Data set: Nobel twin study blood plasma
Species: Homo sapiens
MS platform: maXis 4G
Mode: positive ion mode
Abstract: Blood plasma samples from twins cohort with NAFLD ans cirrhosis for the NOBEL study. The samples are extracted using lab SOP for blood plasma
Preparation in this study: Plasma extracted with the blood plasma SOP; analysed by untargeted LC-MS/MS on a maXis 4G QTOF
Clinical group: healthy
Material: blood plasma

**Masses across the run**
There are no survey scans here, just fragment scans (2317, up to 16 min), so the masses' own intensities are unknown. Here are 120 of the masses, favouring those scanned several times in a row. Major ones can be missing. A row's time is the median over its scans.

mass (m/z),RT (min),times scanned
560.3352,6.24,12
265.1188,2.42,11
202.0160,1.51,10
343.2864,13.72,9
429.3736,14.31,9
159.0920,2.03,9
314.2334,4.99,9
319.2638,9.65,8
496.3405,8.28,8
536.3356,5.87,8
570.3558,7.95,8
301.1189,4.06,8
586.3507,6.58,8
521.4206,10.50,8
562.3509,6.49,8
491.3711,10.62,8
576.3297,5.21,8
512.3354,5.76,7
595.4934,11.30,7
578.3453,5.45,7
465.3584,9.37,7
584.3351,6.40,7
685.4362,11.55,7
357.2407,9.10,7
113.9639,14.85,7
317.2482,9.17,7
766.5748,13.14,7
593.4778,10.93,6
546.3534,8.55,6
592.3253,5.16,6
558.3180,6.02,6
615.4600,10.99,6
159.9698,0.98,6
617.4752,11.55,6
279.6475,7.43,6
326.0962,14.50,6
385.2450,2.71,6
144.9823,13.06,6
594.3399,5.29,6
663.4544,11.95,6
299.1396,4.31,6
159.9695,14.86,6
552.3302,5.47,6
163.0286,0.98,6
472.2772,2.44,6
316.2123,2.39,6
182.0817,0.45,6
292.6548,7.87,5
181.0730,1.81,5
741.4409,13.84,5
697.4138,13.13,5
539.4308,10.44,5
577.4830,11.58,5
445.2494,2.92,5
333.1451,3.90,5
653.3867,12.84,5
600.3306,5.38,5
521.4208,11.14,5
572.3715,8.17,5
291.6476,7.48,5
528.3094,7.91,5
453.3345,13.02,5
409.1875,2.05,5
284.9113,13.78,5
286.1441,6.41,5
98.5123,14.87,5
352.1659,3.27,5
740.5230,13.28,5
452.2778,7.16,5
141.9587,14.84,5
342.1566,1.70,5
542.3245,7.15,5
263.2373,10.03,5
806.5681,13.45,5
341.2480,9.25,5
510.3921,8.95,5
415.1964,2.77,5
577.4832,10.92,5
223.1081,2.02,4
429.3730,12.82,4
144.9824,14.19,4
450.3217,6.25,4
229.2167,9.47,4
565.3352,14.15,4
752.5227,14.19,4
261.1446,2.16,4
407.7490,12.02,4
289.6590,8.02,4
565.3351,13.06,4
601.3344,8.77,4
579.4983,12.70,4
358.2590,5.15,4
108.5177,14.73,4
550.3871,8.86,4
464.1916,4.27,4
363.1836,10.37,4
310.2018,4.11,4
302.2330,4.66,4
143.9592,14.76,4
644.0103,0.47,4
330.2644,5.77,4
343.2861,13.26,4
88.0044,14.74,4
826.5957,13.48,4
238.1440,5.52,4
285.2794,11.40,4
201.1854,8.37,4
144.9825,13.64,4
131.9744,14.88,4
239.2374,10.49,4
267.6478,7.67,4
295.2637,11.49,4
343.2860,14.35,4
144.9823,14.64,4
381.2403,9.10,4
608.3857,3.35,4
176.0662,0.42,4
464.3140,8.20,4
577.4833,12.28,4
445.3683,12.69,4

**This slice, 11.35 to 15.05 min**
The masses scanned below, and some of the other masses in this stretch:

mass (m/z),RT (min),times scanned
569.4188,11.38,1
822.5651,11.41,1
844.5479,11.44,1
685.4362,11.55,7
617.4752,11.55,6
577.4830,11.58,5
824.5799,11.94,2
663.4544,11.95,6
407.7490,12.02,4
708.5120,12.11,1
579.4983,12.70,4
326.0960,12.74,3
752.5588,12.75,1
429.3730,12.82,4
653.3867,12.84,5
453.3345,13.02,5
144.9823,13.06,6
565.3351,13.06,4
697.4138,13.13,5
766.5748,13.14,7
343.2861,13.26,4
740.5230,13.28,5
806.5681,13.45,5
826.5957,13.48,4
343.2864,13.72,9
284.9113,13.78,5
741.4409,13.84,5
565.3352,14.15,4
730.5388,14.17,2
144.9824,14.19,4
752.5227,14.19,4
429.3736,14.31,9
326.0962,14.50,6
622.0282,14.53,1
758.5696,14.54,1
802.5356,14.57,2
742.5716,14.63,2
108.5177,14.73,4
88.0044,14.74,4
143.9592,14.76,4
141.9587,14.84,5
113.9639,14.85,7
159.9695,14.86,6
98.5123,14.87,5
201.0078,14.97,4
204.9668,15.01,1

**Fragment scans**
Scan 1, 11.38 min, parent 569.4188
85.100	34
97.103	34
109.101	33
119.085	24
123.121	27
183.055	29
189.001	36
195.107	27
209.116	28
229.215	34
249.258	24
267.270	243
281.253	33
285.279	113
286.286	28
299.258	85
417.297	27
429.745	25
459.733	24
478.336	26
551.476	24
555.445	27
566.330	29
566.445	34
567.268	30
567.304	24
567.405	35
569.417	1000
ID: Ion formula probably C34H58NaO5+. Another ion of the same compound would help confirm this.

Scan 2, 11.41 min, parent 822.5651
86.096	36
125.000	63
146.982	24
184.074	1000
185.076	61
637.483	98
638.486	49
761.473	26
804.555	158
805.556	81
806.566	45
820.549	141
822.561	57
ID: Likely the lipid PC 38:6;O (C46H80NO9P, [M+H]+).
Assigned peaks:
- m/z 822.561 C46H81NO9P+ precursor
- m/z 804.555 C46H79NO8P+ (H2O lost)
- m/z 184.074 C5H15NO4P+
- m/z 125.000 C2H6O4P+

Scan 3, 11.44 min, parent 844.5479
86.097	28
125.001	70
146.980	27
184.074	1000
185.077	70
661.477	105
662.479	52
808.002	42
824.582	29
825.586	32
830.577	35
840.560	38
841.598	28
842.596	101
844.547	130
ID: Comes out with scan 2, and together they fit one molecule, C46H80NO9P, as [M+H]+ there and [M+Na]+ here. That would make the ion C46H80NNaO9P+.

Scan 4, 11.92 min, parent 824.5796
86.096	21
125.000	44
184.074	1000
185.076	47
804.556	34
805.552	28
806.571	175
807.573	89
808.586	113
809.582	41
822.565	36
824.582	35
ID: C46H83NO9P+; most likely C46H82NO9P as [M+H]+. No structure assigned. Class: Glycerophospholipids.
Assigned peaks:
- m/z 824.582 C46H83NO9P+ precursor
- m/z 806.571 C46H81NO8P+ (H2O lost)
- m/z 184.074 C5H15NO4P+
- m/z 125.000 C2H6O4P+

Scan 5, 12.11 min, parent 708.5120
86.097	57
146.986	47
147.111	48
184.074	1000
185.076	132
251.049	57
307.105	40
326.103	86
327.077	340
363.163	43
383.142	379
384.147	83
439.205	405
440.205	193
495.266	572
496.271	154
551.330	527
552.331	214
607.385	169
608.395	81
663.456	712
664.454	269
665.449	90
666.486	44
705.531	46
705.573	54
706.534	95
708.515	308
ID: Precursor loses C2H7N to 663.456. Low-mass fragments fit 86.097 C5H12N+.

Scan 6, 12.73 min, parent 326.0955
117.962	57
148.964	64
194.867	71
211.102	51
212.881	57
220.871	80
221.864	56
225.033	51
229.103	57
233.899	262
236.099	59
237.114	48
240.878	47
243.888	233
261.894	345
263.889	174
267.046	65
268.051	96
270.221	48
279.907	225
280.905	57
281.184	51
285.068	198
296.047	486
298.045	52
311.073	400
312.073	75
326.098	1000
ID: Ion formula probably C17H16N3O2S+. A better scan would help confirm this.

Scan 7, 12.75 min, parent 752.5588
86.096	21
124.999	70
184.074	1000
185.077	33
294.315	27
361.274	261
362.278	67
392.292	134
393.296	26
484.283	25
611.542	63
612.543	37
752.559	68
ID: The ion is C43H79NO7P+. Class: Glycerophospholipids.
Assigned peaks:
- m/z 752.559 C43H79NO7P+ precursor
- m/z 611.542 C41H71O3+
- m/z 392.292 C20H43NO4P+
- m/z 361.274 C23H37O3+
- m/z 184.074 C5H15NO4P+
- m/z 124.999 C2H6O4P+

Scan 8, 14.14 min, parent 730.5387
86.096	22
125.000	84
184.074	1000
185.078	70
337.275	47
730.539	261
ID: Lipid: PC 32:2 (C40H76NO8P, [M+H]+).
Assigned peaks:
- m/z 730.539 C40H77NO8P+ precursor
- m/z 337.275 C21H37O3+
- m/z 184.074 C5H15NO4P+
- m/z 125.000 C2H6O4P+

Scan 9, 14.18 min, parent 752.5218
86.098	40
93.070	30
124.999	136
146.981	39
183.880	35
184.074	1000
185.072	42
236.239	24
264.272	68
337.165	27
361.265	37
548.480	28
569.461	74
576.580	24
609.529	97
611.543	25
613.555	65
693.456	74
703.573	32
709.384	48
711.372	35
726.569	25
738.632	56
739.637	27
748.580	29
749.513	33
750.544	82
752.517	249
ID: Appears at about the same time as scan 8, and together they fit one molecule, C40H76NO8P, as [M+H]+ there and [M+Na]+ here. So this ion is probably C40H76NNaO8P+.
Assigned peaks:
- m/z 752.517 C40H76NNaO8P+ precursor
- m/z 613.555 C39H74NaO3+

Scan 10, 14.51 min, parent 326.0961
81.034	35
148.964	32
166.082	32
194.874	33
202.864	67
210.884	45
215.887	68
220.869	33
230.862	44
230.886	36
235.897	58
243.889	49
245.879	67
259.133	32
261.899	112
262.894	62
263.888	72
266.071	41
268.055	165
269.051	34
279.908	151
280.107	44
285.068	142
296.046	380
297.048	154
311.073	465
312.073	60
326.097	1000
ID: Ion formula probably C17H16N3O2S+.

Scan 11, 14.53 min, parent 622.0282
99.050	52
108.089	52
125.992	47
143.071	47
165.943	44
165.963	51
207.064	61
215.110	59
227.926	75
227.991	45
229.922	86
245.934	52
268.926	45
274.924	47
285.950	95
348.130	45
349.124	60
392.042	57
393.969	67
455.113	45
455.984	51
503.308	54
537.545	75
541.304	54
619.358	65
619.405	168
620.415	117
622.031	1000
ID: Low-mass fragments fit 143.071 C7H11O3+.

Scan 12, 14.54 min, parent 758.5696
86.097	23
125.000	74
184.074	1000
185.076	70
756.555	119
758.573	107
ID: Level 3: PC 34:2 | C42H80NO8P | [M+H]+. Sum composition; the individual chains are not resolved.
Assigned peaks:
- m/z 758.573 C42H81NO8P+ precursor
- m/z 184.074 C5H15NO4P+
- m/z 125.000 C2H6O4P+

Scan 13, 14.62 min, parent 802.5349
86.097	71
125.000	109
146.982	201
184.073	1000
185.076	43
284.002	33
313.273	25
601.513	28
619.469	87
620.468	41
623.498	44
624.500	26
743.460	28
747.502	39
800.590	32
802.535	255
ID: Comes out with scan 12, and together they fit one molecule, C42H80NO8P, as [M+H]+ there and [M+2Na-H]+ here. Going by this scan only: The ion is C44H78NNaO8P+. Class: Glycerophospholipids.
Assigned peaks:
- m/z 802.535 C44H78NNaO8P+ precursor
- m/z 146.982 C2H5NaO4P+
- m/z 86.097 C5H12N+

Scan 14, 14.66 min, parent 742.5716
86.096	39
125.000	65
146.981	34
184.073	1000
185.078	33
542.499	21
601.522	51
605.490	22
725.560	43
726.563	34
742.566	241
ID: Ion formula probably C42H81NO7P+. A better scan would help confirm this.
Assigned peaks:
- m/z 601.522 C39H69O4+
- m/z 184.073 C5H15NO4P+
- m/z 125.000 C2H6O4P+

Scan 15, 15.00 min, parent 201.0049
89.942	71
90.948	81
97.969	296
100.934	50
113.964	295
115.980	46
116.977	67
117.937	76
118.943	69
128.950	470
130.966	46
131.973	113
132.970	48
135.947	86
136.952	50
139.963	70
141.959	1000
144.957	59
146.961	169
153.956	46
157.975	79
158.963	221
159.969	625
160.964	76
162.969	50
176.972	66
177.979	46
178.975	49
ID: Reads as inorganic or metal-containing ion.

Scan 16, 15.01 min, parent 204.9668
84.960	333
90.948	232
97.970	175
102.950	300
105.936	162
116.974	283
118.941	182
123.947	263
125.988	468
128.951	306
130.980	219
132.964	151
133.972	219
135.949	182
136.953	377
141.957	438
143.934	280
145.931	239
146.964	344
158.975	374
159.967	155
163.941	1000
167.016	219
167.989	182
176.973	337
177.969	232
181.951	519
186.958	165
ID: Reads as inorganic or metal-containing ion.

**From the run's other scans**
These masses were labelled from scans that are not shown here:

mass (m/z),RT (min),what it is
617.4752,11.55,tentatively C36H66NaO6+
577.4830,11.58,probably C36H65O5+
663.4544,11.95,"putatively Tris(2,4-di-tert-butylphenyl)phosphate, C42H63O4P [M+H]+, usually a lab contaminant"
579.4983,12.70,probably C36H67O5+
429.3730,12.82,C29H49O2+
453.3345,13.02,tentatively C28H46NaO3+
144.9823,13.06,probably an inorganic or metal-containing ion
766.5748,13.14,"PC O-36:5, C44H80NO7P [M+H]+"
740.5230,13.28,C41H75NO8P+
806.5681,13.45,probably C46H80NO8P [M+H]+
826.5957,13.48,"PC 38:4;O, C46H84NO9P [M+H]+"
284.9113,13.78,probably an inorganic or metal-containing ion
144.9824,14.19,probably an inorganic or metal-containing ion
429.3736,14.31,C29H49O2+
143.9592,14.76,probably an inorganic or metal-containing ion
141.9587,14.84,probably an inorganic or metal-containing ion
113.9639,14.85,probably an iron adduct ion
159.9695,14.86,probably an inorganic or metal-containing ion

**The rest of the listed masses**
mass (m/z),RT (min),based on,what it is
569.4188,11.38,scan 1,tentatively C34H58NaO5+
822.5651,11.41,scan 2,"likely PC 38:6;O, C46H80NO9P [M+H]+"
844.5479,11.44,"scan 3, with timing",probably [M+Na]+ of the molecule that gives 822.5651 (likely PC 38:6;O)
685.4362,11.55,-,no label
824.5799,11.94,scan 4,probably C46H82NO9P [M+H]+
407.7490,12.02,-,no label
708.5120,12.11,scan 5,no label
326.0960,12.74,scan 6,tentatively C17H16N3O2S+
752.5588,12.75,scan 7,C43H79NO7P+
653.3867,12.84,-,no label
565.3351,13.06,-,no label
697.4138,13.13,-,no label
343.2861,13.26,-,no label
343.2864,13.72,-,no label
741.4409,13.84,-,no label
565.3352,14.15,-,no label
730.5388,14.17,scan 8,"PC 32:2, C40H76NO8P [M+H]+"
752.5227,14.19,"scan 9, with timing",probably [M+Na]+ of the molecule that gives 730.5388 (PC 32:2)
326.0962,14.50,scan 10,tentatively C17H16N3O2S+
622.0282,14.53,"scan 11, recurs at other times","no label (perhaps background, or a peak's tail)"
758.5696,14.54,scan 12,"PC 34:2, C42H80NO8P [M+H]+"
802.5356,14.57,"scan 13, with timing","C44H78NNaO8P+, though it may just be [M+2Na-H]+ of the molecule that gives 758.5696 (PC 34:2)"
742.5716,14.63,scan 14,tentatively C42H81NO7P+
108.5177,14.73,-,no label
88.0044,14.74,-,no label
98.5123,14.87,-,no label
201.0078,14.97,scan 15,probably an inorganic or metal-containing ion
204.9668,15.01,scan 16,probably an inorganic or metal-containing ion

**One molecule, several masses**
- At 11.41 min, 2 masses probably come from one molecule, likely PC 38:6;O (C46H80NO9P): 822.5651 [M+H]+ and 844.5479 [M+Na]+.
- At 14.17 min, 2 masses probably come from one molecule, PC 32:2 (C40H76NO8P): 730.5388 [M+H]+ and 752.5227 [M+Na]+.